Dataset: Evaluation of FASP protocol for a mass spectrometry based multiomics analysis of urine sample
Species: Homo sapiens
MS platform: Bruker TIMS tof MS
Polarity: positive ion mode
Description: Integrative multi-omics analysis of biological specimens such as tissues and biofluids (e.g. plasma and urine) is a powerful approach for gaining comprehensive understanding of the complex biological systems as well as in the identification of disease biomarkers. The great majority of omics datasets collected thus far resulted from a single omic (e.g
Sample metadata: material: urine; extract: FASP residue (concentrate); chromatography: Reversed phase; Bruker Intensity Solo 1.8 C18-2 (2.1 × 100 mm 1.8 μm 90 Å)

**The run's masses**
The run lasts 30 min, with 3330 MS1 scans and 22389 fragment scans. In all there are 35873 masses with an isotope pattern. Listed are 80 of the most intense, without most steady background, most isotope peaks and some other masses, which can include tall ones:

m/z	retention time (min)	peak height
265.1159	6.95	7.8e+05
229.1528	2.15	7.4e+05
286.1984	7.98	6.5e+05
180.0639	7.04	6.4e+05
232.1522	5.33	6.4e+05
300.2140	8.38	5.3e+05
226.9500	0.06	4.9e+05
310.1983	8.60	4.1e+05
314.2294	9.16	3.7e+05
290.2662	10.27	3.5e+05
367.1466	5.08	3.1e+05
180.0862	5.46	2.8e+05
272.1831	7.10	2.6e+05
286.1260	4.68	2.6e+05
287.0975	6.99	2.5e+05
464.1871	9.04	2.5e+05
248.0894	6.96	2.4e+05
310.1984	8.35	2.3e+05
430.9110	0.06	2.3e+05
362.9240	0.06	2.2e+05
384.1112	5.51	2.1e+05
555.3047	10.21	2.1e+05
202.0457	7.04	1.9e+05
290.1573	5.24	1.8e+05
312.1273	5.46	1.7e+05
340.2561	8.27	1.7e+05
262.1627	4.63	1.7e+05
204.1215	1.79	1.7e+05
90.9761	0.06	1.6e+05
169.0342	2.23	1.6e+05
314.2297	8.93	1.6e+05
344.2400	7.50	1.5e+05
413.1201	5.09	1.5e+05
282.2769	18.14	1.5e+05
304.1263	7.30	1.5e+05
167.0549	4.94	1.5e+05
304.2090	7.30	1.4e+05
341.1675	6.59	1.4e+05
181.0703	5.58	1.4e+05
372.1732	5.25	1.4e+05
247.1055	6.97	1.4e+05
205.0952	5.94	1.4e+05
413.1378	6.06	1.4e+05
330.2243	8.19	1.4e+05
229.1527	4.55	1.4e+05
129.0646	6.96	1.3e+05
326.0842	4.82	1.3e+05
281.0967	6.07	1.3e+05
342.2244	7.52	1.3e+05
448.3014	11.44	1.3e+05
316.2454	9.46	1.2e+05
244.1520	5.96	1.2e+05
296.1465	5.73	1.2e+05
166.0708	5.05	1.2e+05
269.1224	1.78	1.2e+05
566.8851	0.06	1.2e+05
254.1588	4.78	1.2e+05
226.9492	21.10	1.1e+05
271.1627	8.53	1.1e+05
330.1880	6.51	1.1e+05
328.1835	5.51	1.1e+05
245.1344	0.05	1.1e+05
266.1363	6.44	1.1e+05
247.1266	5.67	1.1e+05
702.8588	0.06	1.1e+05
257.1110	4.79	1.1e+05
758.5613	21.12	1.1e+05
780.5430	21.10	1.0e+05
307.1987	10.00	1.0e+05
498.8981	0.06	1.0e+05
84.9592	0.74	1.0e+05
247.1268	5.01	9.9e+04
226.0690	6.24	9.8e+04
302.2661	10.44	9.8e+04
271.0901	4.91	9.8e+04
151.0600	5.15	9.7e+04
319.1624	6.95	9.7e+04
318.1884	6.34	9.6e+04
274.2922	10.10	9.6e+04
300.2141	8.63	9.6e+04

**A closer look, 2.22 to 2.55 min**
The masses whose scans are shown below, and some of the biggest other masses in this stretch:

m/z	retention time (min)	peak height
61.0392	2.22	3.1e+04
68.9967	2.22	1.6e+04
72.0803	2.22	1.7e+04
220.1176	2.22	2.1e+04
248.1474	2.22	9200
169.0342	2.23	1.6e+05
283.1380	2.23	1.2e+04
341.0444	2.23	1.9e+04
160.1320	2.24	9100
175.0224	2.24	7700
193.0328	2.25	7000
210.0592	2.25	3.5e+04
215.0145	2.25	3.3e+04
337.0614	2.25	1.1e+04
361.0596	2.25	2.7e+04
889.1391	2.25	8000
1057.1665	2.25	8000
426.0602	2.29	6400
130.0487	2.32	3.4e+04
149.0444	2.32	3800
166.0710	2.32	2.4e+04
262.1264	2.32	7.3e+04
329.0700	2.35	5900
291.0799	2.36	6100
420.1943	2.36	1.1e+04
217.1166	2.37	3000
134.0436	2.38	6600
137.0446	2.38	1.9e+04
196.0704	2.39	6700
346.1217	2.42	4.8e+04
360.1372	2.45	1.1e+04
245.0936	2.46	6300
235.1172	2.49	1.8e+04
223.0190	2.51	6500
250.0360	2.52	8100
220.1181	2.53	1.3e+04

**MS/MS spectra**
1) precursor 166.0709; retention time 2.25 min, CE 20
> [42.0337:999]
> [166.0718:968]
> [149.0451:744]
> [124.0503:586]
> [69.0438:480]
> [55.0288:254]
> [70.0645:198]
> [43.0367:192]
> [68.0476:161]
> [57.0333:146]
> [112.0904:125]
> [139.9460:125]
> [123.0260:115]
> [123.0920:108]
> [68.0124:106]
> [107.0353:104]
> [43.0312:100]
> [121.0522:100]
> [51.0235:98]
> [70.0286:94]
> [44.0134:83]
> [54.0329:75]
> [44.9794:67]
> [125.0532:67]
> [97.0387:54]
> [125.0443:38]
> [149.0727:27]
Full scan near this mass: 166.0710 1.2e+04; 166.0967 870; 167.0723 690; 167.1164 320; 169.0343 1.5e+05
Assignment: Likely formula C6H7N5O ([M+H]+, ion C6H8N5O+). (p = 0.95).
Peak assignments: 42.0337: C2H4N+; 44.0134: CH2NO+; 54.0329: C3H4N+; 55.0288: C2H3N2+; 57.0333: C3H5O+; 68.0124: C3H2NO+; 69.0438: C3H5N2+; 70.0286: C3H4NO+; 70.0645: C4H8N+; 97.0387: C4H5N2O+; 107.0353: C4H3N4+; 124.0503: C5H6N3O+; 149.0451: C6H5N4O+; 166.0718: C6H8N5O+ (precursor)
Structure candidates for C6H7N5O [M+H]+, most likely first: 0.24 7-MeG, Cn1cnc2nc(N)nc(O)c21; 0.06 9-Methylguanine, Cn1cnc2c(O)nc(N)nc21; 0.70 other

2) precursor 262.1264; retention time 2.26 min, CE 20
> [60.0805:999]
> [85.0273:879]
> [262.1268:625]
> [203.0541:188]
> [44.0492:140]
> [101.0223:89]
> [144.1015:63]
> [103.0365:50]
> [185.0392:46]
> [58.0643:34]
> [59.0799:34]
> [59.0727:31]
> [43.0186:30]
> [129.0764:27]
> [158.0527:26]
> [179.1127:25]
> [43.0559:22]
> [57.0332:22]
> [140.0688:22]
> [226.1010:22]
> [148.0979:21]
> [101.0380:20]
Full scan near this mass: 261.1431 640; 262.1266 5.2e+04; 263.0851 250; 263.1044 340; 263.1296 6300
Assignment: CAR 4:1;O2, C11H19NO6, [M+H]+; acylcarnitine by its class-specific fragments.
Peak assignments: 44.0492: C2H6N+; 60.0805: C3H10N+; 85.0273: C4H5O2+; 101.0223: C4H5O3+; 144.1015: C7H14NO2+; 203.0541: C8H11O6+; 262.1268: C11H20NO6+ (precursor)

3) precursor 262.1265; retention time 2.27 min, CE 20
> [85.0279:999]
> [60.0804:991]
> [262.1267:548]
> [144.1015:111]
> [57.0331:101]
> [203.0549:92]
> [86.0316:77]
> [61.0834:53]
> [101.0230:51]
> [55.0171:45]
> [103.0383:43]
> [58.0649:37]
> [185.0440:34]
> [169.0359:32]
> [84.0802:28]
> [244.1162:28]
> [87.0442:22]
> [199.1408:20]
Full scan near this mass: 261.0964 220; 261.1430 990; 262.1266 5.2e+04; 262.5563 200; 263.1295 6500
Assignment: CAR 4:1;O2, C11H19NO6, [M+H]+; acylcarnitine by its class-specific fragments.
Peak assignments: 55.0171: C3H3O+; 57.0331: C3H5O+; 60.0804: C3H10N+; 85.0279: C4H5O2+; 101.0230: C4H5O3+; 103.0383: C4H7O3+; 144.1015: C7H14NO2+; 262.1267: C11H20NO6+ (precursor)

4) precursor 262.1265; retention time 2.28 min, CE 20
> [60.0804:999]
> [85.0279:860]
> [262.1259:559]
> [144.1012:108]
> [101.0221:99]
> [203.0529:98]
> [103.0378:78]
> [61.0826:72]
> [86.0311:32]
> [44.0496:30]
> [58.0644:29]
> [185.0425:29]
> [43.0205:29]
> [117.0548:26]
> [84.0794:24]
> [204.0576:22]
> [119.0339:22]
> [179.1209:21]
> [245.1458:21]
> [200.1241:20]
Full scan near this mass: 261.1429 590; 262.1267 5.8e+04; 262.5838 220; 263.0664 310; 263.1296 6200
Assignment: Lipid CAR 4:1;O2 (C11H19NO6, [M+H]+), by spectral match.
Peak assignments: 60.0804: C3H10N+; 85.0279: C4H5O2+; 101.0221: C4H5O3+; 103.0378: C4H7O3+; 144.1012: C7H14NO2+; 185.0425: C8H9O5+; 203.0529: C8H11O6+; 262.1259: C11H20NO6+ (precursor)

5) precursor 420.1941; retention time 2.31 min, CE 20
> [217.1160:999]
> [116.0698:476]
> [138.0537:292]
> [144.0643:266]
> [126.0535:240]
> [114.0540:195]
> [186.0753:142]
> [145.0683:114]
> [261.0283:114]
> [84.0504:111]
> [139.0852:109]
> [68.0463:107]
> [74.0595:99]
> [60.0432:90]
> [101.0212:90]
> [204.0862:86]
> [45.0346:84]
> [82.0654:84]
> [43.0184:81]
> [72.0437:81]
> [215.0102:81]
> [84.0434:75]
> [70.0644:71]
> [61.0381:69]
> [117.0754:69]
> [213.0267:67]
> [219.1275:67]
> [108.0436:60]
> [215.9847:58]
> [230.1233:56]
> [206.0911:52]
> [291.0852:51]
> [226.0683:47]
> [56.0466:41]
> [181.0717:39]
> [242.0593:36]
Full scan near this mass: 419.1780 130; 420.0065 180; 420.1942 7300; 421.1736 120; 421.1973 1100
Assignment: Likely formula C17H29N3O9 ([M+H]+, ion C17H30N3O9+). (p = 0.93). Likely class: Organooxygen compounds. A better scan would help confirm this.
Peak assignments: 43.0184: C2H3O+; 60.0432: C2H6NO+; 70.0644: C4H8N+; 72.0437: C3H6NO+; 74.0595: C3H8NO+; 82.0654: C5H8N+; 84.0434: C4H6NO+; 108.0436: C6H6NO+; 114.0540: C5H8NO2+; 116.0698: C5H10NO2+; 126.0535: C6H8NO2+; 138.0537: C7H8NO2+; 139.0852: C7H11N2O+; 144.0643: C6H10NO3+; 186.0753: C8H12NO4+; 206.0911: C10H12N3O2+; 217.1160: C9H17N2O4+
Structure candidates for C17H29N3O9 [M+H]+, most likely first: 0.18 CC(=O)NC1C(OC(C)C(N)C(=O)N2CCCC2C(=O)O)OC(CO)C(O)C1O (in silico); 0.82 other

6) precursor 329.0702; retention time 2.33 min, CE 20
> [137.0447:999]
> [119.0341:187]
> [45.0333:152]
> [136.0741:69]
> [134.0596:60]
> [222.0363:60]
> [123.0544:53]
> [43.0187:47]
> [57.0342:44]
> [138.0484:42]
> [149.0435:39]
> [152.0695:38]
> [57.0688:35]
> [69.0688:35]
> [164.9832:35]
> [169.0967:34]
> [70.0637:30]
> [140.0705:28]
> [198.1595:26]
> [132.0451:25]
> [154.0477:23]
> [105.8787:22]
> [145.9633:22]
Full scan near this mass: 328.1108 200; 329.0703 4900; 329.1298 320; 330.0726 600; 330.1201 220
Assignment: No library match. Candidate ion formulas, none certain: C11H13N4O8+ 0.35. Low-mass fragments fit 137.0447 C5H5N4O+, 123.0544 C6H7N2O+, 119.0341 C5H3N4+, 45.0333 C2H5O+.

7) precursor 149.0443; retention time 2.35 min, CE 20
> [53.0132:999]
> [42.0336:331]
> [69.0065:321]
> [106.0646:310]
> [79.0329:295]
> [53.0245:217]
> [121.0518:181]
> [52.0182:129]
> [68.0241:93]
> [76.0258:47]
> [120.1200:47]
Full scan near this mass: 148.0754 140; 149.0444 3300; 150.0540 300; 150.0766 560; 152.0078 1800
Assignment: Comes out with scan 1, and together they fit one molecule, C6H7N5O, as [M+H]+ there and [M+H-NH3]+ here. That would make the ion C6H5N4O+.

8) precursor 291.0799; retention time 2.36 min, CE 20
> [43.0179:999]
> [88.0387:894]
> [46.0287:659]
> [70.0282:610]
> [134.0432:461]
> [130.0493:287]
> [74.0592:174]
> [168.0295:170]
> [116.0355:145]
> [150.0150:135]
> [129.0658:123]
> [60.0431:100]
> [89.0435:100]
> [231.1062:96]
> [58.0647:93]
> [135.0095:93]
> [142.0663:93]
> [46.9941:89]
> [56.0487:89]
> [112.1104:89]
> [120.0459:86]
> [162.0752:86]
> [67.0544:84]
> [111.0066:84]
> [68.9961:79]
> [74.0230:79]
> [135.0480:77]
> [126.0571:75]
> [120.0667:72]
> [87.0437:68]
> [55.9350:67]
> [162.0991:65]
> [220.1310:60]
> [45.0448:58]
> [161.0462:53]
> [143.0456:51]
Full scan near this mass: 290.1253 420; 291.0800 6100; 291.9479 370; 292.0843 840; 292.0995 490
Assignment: Ion formula probably C10H15N2O8+. (p = 0.54).
Peak assignments: 43.0179: C2H3O+; 46.0287: CH4NO+; 56.0487: C3H6N+; 58.0647: C3H8N+; 60.0431: C2H6NO+; 67.0544: C5H7+; 68.9961: C3HO2+; 70.0282: C3H4NO+; 74.0230: C2H4NO2+; 74.0592: C3H8NO+; 87.0437: C4H7O2+; 88.0387: C3H6NO2+; 111.0066: C5H3O3+; 112.1104: C7H14N+; 116.0355: C7H4N2+•; 129.0658: C5H9N2O2+; 130.0493: C5H8NO3+; 134.0432: C4H8NO4+; 162.0752: C6H12NO4+

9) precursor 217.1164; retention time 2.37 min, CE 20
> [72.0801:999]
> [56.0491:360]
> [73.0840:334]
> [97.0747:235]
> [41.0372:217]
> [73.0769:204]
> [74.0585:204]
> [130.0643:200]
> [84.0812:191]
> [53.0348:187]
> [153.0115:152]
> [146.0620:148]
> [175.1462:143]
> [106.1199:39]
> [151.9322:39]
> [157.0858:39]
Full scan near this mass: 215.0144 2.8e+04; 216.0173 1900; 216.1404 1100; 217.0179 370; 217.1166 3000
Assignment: Elutes with scan 5, whose fragments include this mass, so it may be a piece formed before the scan. Without that clue: Ion formula probably C9H17N2O4+. (p = 0.57).
Peak assignments: 56.0491: C3H6N+; 72.0801: C4H10N+; 74.0585: C3H8NO+; 97.0747: C5H9N2+

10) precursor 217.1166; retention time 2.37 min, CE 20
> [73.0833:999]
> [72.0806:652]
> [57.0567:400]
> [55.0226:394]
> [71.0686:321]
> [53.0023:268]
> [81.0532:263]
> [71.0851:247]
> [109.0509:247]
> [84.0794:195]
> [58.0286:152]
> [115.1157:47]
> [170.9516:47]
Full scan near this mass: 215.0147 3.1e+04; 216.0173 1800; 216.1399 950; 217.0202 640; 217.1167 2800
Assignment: Appears at about the same time as scan 5, which has this ion among its fragments, so it may be a piece broken off in the ion source. Without that clue: The ion is C9H17N2O4+. A better scan would help confirm this. (p = 0.91).
Peak assignments: 53.0023: C3HO+; 58.0286: C2H4NO+; 71.0851: C5H11+; 72.0806: C4H10N+; 84.0794: C5H10N+; 109.0509: C6H7NO+•

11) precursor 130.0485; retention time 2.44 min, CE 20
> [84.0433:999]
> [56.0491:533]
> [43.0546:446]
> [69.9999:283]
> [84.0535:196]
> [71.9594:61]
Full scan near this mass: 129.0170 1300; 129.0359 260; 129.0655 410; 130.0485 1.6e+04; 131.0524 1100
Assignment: The ion is C5H8NO3+. (p = 1.00).
Peak assignments: 43.0546: C3H7+; 56.0491: C3H6N+; 84.0433: C4H6NO+
Structure candidates for C5H7NO3 [M+H]+, most likely first: 0.45 Pyroglutamic acid, O=C1CCC(C(=O)O)N1; 0.04 1-pyrroline-3-hydroxy-5-carboxylic acid, O=C(O)C1CC(O)C=N1; 0.51 other

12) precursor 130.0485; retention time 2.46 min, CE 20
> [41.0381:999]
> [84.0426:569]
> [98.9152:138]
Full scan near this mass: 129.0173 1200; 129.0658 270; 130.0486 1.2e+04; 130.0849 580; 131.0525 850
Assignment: The ion is C5H8NO3+. (p = 1.00).
Peak assignments: 41.0381: C3H5+

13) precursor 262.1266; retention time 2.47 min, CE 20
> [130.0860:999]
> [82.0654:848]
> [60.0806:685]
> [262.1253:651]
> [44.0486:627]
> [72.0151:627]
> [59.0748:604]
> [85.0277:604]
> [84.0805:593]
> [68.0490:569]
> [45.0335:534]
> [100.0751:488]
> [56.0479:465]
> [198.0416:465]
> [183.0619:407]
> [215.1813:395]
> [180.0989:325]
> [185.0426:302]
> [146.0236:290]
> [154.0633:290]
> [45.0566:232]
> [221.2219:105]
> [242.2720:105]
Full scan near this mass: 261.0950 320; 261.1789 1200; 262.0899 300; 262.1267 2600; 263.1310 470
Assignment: Level 3: CAR 4:1;O2 | C11H19NO6 | [M+H]+.
Peak assignments: 44.0486: C2H6N+; 45.0335: C2H5O+; 60.0806: C3H10N+; 68.0490: C4H6N+; 82.0654: C5H8N+; 84.0805: C5H10N+; 85.0277: C4H5O2+; 100.0751: C5H10NO+; 130.0860: C6H12NO2+; 185.0426: C8H9O5+; 262.1253: C11H20NO6+ (precursor)

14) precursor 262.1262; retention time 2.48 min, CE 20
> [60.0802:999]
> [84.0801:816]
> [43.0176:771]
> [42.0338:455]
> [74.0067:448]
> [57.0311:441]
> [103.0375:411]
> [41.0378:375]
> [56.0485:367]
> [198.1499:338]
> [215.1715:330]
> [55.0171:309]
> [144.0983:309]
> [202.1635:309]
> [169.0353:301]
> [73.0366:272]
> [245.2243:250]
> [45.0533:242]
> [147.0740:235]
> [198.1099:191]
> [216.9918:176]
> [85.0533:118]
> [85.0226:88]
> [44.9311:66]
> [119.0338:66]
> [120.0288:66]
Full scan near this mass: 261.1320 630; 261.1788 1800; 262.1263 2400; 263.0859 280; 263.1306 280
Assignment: Ion formula probably C11H20NO6+. (p = 0.57).
Peak assignments: 41.0378: C3H5+; 42.0338: C2H4N+; 43.0176: C2H3O+; 55.0171: C3H3O+; 56.0485: C3H6N+; 60.0802: C3H10N+; 84.0801: C5H10N+; 103.0375: C4H7O3+; 119.0338: C4H7O4+; 120.0288: C3H6NO4+

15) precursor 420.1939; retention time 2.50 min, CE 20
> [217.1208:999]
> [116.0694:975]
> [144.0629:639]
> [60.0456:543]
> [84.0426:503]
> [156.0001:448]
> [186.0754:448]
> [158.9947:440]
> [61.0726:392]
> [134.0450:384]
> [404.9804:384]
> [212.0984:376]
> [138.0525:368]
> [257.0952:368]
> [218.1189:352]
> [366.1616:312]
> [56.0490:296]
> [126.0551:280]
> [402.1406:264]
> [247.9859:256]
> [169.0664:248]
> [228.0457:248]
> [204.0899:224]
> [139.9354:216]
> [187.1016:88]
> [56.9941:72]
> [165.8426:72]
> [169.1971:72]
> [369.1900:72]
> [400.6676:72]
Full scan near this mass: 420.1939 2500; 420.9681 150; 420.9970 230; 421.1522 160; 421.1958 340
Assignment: Ion formula probably C17H30N3O9+.

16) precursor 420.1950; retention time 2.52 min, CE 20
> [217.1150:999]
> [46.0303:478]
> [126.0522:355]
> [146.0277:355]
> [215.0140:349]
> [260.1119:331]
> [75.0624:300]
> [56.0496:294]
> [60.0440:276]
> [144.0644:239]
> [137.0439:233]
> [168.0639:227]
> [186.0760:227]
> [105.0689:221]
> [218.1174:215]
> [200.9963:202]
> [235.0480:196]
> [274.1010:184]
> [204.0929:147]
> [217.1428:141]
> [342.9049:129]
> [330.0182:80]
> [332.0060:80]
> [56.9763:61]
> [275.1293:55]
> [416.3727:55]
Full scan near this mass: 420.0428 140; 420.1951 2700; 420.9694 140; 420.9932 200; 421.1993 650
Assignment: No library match. No formula scored well. Low-mass fragments fit 168.0639 C8H10NO3+, 144.0644 C6H10NO3+, 105.0689 C8H9+, 60.0440 C2H6NO+, 56.0496 C3H6N+.

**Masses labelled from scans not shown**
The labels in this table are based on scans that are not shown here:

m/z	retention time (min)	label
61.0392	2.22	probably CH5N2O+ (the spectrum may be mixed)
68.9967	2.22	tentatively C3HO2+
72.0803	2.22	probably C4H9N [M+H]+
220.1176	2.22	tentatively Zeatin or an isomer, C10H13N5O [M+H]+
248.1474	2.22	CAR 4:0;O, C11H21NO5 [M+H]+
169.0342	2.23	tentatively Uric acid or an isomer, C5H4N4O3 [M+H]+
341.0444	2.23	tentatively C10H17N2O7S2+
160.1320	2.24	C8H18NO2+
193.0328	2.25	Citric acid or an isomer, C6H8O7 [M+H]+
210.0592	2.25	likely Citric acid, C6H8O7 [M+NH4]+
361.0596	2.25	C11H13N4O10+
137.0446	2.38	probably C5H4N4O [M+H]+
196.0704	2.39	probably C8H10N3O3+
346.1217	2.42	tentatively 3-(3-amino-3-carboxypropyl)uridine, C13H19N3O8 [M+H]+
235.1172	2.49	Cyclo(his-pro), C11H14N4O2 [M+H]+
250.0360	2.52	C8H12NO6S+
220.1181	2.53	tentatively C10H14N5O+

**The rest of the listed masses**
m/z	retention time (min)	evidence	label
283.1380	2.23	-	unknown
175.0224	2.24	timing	probably [M+H-H2O]+ of the molecule that gives 210.0592 (likely Citric acid)
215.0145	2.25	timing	probably [M+Na]+ of the molecule that gives 210.0592 (likely Citric acid)
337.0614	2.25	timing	probably [2M+H]+ of the molecule that gives 169.0342 (tentatively Uric acid or an isomer)
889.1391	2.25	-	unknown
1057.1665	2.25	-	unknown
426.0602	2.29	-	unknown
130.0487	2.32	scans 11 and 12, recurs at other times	C5H8NO3+ (perhaps background, or a peak's tail)
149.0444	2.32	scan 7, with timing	probably [M+H-NH3]+ of the molecule that gives 166.0710 (C6H7N5O)
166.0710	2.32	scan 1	probably C6H7N5O [M+H]+
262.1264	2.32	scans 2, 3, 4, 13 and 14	CAR 4:1;O2, C11H19NO6 [M+H]+
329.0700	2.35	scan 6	unknown
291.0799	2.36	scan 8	tentatively C10H15N2O8+
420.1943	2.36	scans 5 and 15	probably C17H29N3O9 [M+H]+
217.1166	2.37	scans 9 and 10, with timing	C9H17N2O4+, probably an in-source fragment of the molecule that gives 420.1943 (C17H29N3O9)
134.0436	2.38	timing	probably an in-source fragment of the molecule that gives 291.0799 (tentatively C10H15N2O8+)
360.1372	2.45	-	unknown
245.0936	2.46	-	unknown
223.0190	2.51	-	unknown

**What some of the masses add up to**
- At 2.23 min, 2 masses probably come from one molecule, tentatively Uric acid or an isomer (C5H4N4O3): 169.0342 [M+H]+ and 337.0614 [2M+H]+.
- At 2.25 min, 3 masses probably come from one molecule, likely Citric acid (C6H8O7): 210.0592 [M+NH4]+, 215.0145 [M+Na]+ and 175.0224 [M+H-H2O]+.
- At 2.32 min, 2 masses probably come from one molecule, C6H7N5O: 166.0710 [M+H]+ and 149.0444 [M+H-NH3]+.
- At 2.36 min, 2 masses probably come from one molecule, C17H29N3O9: 420.1943 [M+H]+ and 217.1166 fragment.